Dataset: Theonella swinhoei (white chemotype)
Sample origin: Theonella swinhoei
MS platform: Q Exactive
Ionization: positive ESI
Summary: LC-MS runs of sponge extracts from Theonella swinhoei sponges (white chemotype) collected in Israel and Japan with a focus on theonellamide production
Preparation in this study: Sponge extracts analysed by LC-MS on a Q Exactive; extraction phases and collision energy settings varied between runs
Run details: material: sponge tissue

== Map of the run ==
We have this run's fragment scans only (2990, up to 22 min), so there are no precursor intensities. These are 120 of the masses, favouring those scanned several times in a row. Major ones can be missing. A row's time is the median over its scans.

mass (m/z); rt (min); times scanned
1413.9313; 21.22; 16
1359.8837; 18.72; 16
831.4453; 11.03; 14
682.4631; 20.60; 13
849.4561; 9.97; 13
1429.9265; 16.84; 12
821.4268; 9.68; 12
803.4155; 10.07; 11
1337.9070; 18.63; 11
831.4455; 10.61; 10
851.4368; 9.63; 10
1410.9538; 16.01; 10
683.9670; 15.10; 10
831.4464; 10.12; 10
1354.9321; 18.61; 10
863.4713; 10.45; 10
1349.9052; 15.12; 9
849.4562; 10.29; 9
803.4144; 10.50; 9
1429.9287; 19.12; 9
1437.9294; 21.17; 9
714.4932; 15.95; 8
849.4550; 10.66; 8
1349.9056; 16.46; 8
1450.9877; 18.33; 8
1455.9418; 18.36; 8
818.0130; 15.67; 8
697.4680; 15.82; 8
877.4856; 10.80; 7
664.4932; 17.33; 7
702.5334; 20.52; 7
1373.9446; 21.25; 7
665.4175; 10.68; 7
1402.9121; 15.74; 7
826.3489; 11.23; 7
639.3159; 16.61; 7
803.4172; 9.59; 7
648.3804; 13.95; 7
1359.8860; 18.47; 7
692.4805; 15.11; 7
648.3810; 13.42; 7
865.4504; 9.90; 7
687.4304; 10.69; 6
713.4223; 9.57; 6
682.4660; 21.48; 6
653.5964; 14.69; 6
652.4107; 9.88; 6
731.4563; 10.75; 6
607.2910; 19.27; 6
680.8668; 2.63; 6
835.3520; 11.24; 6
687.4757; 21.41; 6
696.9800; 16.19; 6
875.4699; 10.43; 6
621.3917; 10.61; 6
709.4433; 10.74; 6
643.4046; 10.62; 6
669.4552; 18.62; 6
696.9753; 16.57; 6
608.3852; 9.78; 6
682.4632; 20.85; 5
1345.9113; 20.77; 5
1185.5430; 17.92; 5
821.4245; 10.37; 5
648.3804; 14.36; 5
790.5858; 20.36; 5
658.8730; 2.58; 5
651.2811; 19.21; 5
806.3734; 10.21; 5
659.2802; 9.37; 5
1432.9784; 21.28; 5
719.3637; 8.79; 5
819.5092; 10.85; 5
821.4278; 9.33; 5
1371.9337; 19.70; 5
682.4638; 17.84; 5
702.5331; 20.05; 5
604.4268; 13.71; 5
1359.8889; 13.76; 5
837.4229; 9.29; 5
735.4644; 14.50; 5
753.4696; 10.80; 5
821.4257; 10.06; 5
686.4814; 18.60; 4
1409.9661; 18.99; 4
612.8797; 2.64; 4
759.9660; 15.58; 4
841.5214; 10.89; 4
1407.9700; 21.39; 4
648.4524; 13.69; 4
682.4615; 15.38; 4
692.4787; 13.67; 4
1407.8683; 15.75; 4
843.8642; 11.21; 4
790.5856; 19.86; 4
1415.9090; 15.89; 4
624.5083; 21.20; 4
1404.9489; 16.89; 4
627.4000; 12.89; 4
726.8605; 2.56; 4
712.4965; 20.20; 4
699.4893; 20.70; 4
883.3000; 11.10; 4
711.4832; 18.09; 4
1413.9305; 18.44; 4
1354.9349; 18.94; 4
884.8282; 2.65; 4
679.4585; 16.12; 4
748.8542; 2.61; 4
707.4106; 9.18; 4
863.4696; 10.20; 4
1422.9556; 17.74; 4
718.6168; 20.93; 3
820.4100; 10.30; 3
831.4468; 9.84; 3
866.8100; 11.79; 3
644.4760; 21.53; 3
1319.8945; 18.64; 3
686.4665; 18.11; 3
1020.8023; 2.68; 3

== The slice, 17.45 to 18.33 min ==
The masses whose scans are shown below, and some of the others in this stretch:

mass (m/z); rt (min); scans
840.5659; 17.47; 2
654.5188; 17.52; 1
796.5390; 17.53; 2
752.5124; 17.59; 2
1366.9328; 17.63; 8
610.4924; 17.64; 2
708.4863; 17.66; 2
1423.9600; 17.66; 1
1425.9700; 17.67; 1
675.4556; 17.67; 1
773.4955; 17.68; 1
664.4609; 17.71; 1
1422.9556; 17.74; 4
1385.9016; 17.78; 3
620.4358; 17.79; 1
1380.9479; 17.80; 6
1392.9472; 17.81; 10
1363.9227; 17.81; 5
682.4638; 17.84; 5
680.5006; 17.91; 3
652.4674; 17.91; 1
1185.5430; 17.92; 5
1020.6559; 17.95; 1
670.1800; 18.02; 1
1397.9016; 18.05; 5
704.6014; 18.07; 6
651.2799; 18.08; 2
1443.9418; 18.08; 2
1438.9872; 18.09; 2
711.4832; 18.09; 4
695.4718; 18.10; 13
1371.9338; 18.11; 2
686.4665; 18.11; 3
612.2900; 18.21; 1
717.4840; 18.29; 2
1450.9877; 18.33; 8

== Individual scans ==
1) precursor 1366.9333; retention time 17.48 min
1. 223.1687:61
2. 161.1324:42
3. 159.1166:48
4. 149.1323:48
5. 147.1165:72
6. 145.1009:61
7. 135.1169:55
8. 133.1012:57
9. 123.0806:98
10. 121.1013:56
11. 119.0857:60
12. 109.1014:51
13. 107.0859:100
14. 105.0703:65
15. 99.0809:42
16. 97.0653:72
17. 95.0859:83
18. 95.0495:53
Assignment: Fragments with one fitting formula: 161.1324 C12H17+, 135.1169 C10H15+, 133.1012 C10H13+, 121.1013 C9H13+, 119.0857 C9H11+, 109.1014 C8H13+, 107.0859 C8H11+, 105.0703 C8H9+, 99.0809 C6H11O+, 97.0653 C6H9O+, 95.0859 C7H11+, 95.0495 C6H7O+.

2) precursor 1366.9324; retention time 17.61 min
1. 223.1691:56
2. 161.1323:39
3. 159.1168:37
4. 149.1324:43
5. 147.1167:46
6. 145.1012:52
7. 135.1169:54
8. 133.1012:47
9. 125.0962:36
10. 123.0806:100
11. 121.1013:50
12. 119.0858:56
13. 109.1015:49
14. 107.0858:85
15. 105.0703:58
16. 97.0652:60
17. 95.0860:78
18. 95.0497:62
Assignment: Fragments with one fitting formula: 159.1168 C12H15+, 149.1324 C11H17+, 147.1167 C11H15+, 145.1012 C11H13+, 135.1169 C10H15+, 133.1012 C10H13+, 121.1013 C9H13+, 119.0858 C9H11+, 109.1015 C8H13+, 107.0858 C8H11+, 105.0703 C8H9+, 97.0652 C6H9O+, 95.0860 C7H11+, 95.0497 C6H7O+.

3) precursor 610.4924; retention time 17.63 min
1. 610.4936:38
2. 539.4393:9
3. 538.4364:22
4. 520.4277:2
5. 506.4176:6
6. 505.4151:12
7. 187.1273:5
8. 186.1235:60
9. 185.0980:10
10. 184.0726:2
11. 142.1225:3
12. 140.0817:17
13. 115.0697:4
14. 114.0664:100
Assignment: Fragments with one fitting formula: 140.0817 C6H10N3O+, 114.0664 C4H8N3O+.

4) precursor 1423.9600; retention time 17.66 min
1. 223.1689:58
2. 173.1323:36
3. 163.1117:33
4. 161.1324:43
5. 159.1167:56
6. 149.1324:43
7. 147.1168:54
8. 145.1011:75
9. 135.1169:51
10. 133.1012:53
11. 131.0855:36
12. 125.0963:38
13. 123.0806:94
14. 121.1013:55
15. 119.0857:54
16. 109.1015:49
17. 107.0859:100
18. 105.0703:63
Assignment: Fragments with one fitting formula: 159.1167 C12H15+, 149.1324 C11H17+, 147.1168 C11H15+, 145.1011 C11H13+, 135.1169 C10H15+, 133.1012 C10H13+, 131.0855 C10H11+, 121.1013 C9H13+, 119.0857 C9H11+, 109.1015 C8H13+, 107.0859 C8H11+, 105.0703 C8H9+.

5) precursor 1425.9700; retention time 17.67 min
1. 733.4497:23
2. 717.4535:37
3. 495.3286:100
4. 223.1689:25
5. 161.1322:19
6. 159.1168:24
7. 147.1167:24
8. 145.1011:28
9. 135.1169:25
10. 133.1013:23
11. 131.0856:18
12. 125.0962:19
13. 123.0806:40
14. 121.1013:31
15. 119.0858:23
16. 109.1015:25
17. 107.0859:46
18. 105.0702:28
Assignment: Fragments with one fitting formula: 159.1168 C12H15+, 147.1167 C11H15+, 145.1011 C11H13+, 135.1169 C10H15+, 133.1013 C10H13+, 131.0856 C10H11+, 121.1013 C9H13+, 119.0858 C9H11+, 109.1015 C8H13+, 107.0859 C8H11+, 105.0702 C8H9+.

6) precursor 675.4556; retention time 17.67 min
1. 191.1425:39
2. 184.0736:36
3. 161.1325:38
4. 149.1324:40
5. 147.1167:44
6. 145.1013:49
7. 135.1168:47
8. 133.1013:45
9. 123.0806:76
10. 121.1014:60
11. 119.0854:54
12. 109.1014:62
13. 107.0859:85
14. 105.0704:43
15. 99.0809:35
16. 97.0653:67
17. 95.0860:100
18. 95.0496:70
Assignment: Fragments with one fitting formula: 161.1325 C12H17+, 149.1324 C11H17+, 145.1013 C11H13+, 135.1168 C10H15+, 133.1013 C10H13+, 121.1014 C9H13+, 119.0854 C9H11+, 109.1014 C8H13+, 107.0859 C8H11+, 105.0704 C8H9+, 99.0809 C6H11O+, 97.0653 C6H9O+, 95.0860 C7H11+, 95.0496 C6H7O+.

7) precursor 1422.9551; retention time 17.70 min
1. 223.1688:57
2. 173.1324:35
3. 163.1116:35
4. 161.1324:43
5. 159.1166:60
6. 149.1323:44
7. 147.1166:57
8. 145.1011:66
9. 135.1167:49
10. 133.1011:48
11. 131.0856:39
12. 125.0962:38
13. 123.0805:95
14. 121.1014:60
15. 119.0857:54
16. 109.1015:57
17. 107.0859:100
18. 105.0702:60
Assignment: Fragments with one fitting formula: 173.1324 C13H17+, 161.1324 C12H17+, 145.1011 C11H13+, 135.1167 C10H15+, 133.1011 C10H13+, 131.0856 C10H11+, 121.1014 C9H13+, 119.0857 C9H11+, 109.1015 C8H13+, 107.0859 C8H11+, 105.0702 C8H9+.

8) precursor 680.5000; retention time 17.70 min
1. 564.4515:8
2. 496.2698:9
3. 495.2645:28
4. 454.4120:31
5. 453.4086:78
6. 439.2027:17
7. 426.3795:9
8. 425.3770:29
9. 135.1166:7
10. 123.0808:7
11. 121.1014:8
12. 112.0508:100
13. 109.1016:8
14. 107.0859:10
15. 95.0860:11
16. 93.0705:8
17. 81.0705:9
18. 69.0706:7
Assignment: Fragments with one fitting formula: 123.0808 C8H11O+, 121.1014 C9H13+, 112.0508 C4H6N3O+, 109.1016 C8H13+, 107.0859 C8H11+, 95.0860 C7H11+, 93.0705 C7H9+, 81.0705 C6H9+, 69.0706 C5H9+.

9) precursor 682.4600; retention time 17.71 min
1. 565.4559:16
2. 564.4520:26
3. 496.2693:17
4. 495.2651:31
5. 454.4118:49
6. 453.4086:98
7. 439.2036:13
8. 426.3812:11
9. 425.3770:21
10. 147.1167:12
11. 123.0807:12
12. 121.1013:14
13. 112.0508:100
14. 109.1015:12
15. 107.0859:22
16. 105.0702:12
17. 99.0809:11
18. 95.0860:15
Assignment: Fragments with one fitting formula: 147.1167 C11H15+, 121.1013 C9H13+, 112.0508 C4H6N3O+, 109.1015 C8H13+, 107.0859 C8H11+, 105.0702 C8H9+, 99.0809 C6H11O+, 95.0860 C7H11+.

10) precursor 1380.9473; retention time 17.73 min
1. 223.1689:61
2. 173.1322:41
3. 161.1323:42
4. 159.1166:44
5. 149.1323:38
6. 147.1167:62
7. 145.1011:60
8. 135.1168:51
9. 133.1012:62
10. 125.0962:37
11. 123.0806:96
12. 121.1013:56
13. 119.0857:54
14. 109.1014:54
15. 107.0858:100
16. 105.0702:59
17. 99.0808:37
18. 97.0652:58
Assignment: Likely formula C76H130O20 ([M+NH4]+, ion C76H134NO20+). (p = 0.75).
Peaks:
  m/z 97.0652 C6H9O+
  m/z 99.0808 C6H11O+
  m/z 105.0702 C8H9+
  m/z 107.0858 C8H11+
  m/z 109.1014 C8H13+
  m/z 119.0857 C9H11+
  m/z 121.1013 C9H13+
  m/z 123.0806 C8H11O+
  m/z 125.0962 C8H13O+
  m/z 133.1012 C10H13+
  m/z 135.1168 C10H15+
  m/z 145.1011 C11H13+
  m/z 147.1167 C11H15+
  m/z 149.1323 C11H17+
  m/z 159.1166 C12H15+
  m/z 161.1323 C12H17+
  m/z 173.1322 C13H17+

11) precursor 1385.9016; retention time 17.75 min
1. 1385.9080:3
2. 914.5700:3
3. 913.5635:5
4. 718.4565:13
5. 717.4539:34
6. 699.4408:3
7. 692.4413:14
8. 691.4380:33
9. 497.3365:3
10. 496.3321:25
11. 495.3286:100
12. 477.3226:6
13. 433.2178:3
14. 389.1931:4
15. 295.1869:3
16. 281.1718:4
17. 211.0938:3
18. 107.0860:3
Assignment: Tentative composition C76H130NaO20+.

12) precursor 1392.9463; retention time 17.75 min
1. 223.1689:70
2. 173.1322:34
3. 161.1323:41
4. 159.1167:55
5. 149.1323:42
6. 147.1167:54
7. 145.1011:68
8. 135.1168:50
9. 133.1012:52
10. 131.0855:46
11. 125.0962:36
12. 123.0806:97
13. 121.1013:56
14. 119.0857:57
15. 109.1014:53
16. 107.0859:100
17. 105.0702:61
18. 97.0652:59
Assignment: Likely formula C77H130O20 ([M+NH4]+, ion C77H134NO20+). (p = 0.75).
Peaks:
  m/z 97.0652 C6H9O+
  m/z 105.0702 C8H9+
  m/z 107.0859 C8H11+
  m/z 109.1014 C8H13+
  m/z 119.0857 C9H11+
  m/z 121.1013 C9H13+
  m/z 123.0806 C8H11O+
  m/z 125.0962 C8H13O+
  m/z 131.0855 C10H11+
  m/z 133.1012 C10H13+
  m/z 135.1168 C10H15+
  m/z 145.1011 C11H13+
  m/z 147.1167 C11H15+
  m/z 149.1323 C11H17+
  m/z 159.1167 C12H15+
  m/z 161.1323 C12H17+
  m/z 173.1322 C13H17+

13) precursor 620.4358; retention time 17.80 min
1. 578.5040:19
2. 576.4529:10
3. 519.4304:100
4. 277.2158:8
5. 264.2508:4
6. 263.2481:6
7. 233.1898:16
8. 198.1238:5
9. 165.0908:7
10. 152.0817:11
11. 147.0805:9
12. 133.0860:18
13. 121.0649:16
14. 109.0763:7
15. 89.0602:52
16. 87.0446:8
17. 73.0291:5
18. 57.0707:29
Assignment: Tentative composition C32H62NO10+.

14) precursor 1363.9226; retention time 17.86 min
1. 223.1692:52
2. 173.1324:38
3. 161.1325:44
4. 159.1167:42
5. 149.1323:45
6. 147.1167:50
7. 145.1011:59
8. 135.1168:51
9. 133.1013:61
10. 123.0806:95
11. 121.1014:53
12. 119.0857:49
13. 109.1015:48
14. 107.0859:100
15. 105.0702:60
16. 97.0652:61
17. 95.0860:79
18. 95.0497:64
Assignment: Tentative composition C76H131O20+. (p = 0.75).
Peaks:
  m/z 95.0497 C6H7O+
  m/z 95.0860 C7H11+
  m/z 97.0652 C6H9O+
  m/z 105.0702 C8H9+
  m/z 107.0859 C8H11+
  m/z 109.1015 C8H13+
  m/z 119.0857 C9H11+
  m/z 121.1014 C9H13+
  m/z 123.0806 C8H11O+
  m/z 133.1013 C10H13+
  m/z 135.1168 C10H15+
  m/z 145.1011 C11H13+
  m/z 147.1167 C11H15+
  m/z 149.1323 C11H17+
  m/z 159.1167 C12H15+
  m/z 161.1325 C12H17+
  m/z 173.1324 C13H17+
  m/z 223.1692 C14H23O2+

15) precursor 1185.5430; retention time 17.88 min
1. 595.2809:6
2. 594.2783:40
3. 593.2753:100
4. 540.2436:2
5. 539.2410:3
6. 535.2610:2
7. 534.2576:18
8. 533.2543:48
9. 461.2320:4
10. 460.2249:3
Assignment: Tentative composition C70H73N8O10+. Much of the strong signal is not assigned to this ion.

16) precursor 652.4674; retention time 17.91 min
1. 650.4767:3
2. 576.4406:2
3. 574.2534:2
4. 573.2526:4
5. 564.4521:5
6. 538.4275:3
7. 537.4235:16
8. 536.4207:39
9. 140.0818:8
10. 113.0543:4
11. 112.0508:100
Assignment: Fragments with one fitting formula: 140.0818 C6H10N3O+, 112.0508 C4H6N3O+. Candidate ion formulas, none certain: C39H62N3O5+, score 0.15.

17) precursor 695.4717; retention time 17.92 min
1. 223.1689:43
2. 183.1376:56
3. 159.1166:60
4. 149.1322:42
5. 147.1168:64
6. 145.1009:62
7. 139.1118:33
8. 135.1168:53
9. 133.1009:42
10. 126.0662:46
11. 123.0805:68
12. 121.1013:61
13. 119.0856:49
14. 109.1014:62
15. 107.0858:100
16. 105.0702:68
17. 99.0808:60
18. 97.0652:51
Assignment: Fragments with one fitting formula: 147.1168 C11H15+, 135.1168 C10H15+, 126.0662 C5H8N3O+, 121.1013 C9H13+, 119.0856 C9H11+, 109.1014 C8H13+, 107.0858 C8H11+, 105.0702 C8H9+, 99.0808 C6H11O+, 97.0652 C6H9O+.

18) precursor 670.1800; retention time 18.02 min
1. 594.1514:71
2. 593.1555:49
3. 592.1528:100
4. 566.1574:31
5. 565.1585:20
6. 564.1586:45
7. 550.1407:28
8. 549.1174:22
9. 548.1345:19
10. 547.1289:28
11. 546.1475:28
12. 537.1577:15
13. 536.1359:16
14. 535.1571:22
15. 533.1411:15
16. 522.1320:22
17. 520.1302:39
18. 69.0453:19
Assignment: Fragments with one fitting formula: 69.0453 C3H5N2+.

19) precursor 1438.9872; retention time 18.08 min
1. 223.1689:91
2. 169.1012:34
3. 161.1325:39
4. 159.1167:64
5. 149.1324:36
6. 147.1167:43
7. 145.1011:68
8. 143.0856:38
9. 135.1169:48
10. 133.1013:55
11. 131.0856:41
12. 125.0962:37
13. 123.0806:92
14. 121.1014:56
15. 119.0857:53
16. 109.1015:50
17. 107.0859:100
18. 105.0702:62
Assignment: Fragments with one fitting formula: 169.1012 C13H13+, 161.1325 C12H17+, 149.1324 C11H17+, 145.1011 C11H13+, 143.0856 C11H11+, 135.1169 C10H15+, 133.1013 C10H13+, 131.0856 C10H11+, 121.1014 C9H13+, 119.0857 C9H11+, 109.1015 C8H13+, 107.0859 C8H11+, 105.0702 C8H9+.

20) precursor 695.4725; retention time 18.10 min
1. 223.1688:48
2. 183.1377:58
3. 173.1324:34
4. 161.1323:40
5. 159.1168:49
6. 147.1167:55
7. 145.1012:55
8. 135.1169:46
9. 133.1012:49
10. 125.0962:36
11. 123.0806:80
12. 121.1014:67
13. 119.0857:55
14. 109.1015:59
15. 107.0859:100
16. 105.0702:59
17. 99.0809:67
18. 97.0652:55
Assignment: Fragments with one fitting formula: 159.1168 C12H15+, 145.1012 C11H13+, 135.1169 C10H15+, 133.1012 C10H13+, 121.1014 C9H13+, 119.0857 C9H11+, 109.1015 C8H13+, 107.0859 C8H11+, 105.0702 C8H9+, 99.0809 C6H11O+, 97.0652 C6H9O+.

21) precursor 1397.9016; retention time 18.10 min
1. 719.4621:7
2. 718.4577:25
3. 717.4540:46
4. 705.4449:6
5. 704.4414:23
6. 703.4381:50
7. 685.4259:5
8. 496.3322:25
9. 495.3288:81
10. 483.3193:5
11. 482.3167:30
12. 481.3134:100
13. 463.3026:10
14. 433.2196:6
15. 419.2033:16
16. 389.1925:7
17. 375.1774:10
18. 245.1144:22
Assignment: [M+Na]+ of C77H130O20; a weak lead is swinholide B, COC1CC(C)OC(CCC(C)C(O)C(C)C2OC(=O)C=CC(C)=CCC(O)CC3C=CCC(CC(OC)C(C)C(O)CC(O)C(C)C(C(C)C(O)C(C)CCC4CC(OC)CC(C)O4)OC(=O)C=CC(C)=CCC(O)CC4C=CCC(CC(OC)CC(O)CC(O)C2C)O4)O3)C1 or something close to it.

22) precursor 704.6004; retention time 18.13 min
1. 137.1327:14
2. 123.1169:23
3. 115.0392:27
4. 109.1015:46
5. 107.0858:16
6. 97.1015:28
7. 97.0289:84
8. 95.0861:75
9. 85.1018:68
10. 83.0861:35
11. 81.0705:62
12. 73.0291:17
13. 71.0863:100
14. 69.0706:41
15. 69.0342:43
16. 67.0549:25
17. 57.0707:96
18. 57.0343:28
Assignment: [M+NH4]+ of C40H78O8; a weak lead is CCCCCCC(C)CCCCCCCCCOCC(O)COC1C(O)C(O)C(O)C1OC(=O)CCCCCCCCCCC(C)CC or something close to it. (p = 0.50).
Peaks:
  m/z 57.0343 C3H5O+
  m/z 57.0707 C4H9+
  m/z 67.0549 C5H7+
  m/z 69.0342 C4H5O+
  m/z 69.0706 C5H9+
  m/z 71.0863 C5H11+
  m/z 73.0291 C3H5O2+
  m/z 81.0705 C6H9+
  m/z 83.0861 C6H11+
  m/z 85.1018 C6H13+
  m/z 95.0861 C7H11+
  m/z 97.0289 C5H5O2+
  m/z 97.1015 C7H13+
  m/z 107.0858 C8H11+
  m/z 109.1015 C8H13+
  m/z 115.0392 C5H7O3+
  m/z 123.1169 C9H15+
  m/z 137.1327 C10H17+

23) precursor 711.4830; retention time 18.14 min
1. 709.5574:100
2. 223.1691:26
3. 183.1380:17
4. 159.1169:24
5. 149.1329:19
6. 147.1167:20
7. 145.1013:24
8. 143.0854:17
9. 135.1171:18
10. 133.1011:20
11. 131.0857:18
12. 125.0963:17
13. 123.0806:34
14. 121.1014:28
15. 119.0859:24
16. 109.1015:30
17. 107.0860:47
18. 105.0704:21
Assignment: Fragments with one fitting formula: 159.1169 C12H15+, 149.1329 C11H17+, 147.1167 C11H15+, 145.1013 C11H13+, 143.0854 C11H11+, 135.1171 C10H15+, 133.1011 C10H13+, 131.0857 C10H11+, 121.1014 C9H13+, 119.0859 C9H11+, 109.1015 C8H13+, 107.0860 C8H11+, 105.0704 C8H9+.

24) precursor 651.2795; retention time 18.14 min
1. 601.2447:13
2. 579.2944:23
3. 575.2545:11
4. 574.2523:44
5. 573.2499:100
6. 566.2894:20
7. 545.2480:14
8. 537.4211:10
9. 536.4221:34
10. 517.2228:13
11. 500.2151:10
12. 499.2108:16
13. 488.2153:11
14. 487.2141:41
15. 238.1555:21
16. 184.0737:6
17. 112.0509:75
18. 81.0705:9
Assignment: Fragments with one fitting formula: 112.0509 C4H6N3O+, 81.0705 C6H9+.

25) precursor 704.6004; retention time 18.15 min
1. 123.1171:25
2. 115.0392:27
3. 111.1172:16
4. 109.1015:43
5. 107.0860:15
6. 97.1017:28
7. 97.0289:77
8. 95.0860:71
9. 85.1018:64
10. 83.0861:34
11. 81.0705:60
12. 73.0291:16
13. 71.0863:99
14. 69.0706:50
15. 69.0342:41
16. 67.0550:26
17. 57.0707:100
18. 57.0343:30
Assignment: [M+NH4]+ of C40H78O8; a weak lead is CCCCCCC(C)CCCCCCCCCOCC(O)COC1C(O)C(O)C(O)C1OC(=O)CCCCCCCCCCC(C)CC or something close to it. (p = 0.50).
Peaks:
  m/z 57.0343 C3H5O+
  m/z 57.0707 C4H9+
  m/z 67.0550 C5H7+
  m/z 69.0342 C4H5O+
  m/z 69.0706 C5H9+
  m/z 71.0863 C5H11+
  m/z 73.0291 C3H5O2+
  m/z 81.0705 C6H9+
  m/z 83.0861 C6H11+
  m/z 85.1018 C6H13+
  m/z 95.0860 C7H11+
  m/z 97.0289 C5H5O2+
  m/z 97.1017 C7H13+
  m/z 107.0860 C8H11+
  m/z 109.1015 C8H13+
  m/z 111.1172 C8H15+
  m/z 115.0392 C5H7O3+
  m/z 123.1171 C9H15+

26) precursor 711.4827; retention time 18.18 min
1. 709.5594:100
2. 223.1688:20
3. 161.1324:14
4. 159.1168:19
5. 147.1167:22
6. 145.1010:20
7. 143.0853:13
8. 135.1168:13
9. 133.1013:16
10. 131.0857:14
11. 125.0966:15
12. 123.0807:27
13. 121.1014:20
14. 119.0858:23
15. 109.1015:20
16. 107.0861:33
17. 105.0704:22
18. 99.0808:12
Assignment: Fragments with one fitting formula: 161.1324 C12H17+, 159.1168 C12H15+, 135.1168 C10H15+, 133.1013 C10H13+, 131.0857 C10H11+, 125.0966 C8H13O+, 123.0807 C8H11O+, 121.1014 C9H13+, 119.0858 C9H11+, 109.1015 C8H13+, 107.0861 C8H11+, 105.0704 C8H9+, 99.0808 C6H11O+.

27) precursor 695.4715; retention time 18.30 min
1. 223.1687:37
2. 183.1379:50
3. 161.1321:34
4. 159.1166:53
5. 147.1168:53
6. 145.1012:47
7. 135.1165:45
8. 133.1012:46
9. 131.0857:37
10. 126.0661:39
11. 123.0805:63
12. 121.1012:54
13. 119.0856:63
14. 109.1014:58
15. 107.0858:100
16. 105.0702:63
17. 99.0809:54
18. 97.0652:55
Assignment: Fragments with one fitting formula: 147.1168 C11H15+, 145.1012 C11H13+, 133.1012 C10H13+, 131.0857 C10H11+, 126.0661 C5H8N3O+, 121.1012 C9H13+, 119.0856 C9H11+, 109.1014 C8H13+, 107.0858 C8H11+, 105.0702 C8H9+, 99.0809 C6H11O+, 97.0652 C6H9O+.

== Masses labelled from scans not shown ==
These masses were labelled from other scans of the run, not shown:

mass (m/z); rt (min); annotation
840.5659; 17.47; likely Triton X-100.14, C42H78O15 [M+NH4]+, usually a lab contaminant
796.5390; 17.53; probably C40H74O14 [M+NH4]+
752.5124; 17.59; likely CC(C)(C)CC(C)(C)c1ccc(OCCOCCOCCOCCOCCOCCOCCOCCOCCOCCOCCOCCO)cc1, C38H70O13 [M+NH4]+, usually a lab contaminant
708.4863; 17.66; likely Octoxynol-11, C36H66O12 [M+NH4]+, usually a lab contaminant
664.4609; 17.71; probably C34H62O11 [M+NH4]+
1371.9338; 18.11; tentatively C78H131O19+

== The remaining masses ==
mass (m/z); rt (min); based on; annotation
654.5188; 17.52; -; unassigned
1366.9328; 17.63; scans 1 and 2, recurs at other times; unassigned (perhaps background, or a peak's tail)
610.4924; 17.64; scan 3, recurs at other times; unassigned (perhaps background, or a peak's tail)
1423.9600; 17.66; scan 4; unassigned
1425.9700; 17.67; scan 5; unassigned
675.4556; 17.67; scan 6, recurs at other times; unassigned (perhaps background, or a peak's tail)
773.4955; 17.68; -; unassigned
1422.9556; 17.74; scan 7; unassigned
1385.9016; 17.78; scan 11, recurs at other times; tentatively C76H130NaO20+ (perhaps background, or a peak's tail)
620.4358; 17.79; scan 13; tentatively C32H62NO10+
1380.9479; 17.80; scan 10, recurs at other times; probably C76H130O20 [M+NH4]+ (perhaps background, or a peak's tail)
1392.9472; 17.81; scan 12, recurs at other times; probably C77H130O20 [M+NH4]+ (perhaps background, or a peak's tail)
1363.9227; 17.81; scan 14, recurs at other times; tentatively C76H131O20+ (perhaps background, or a peak's tail)
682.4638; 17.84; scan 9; unassigned
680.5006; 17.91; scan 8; unassigned
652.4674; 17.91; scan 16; unassigned
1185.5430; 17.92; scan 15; tentatively C70H73N8O10+ (the spectrum may be mixed)
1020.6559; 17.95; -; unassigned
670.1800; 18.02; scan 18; unassigned
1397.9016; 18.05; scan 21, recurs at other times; tentatively swinholide B or an isomer, C77H130O20 [M+Na]+ (perhaps background, or a peak's tail)
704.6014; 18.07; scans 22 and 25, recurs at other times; tentatively CCCCCCC(C)CCCCCCCCCOCC(O)COC1C(O)C(O)C(O)C1OC(=O)CCCCCCCCCCC(C)CC or an isomer, C40H78O8 [M+NH4]+ (perhaps background, or a peak's tail)
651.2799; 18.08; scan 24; unassigned
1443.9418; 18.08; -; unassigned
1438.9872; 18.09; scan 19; unassigned
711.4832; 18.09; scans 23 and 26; unassigned
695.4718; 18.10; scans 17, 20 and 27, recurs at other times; unassigned (perhaps background, or a peak's tail)
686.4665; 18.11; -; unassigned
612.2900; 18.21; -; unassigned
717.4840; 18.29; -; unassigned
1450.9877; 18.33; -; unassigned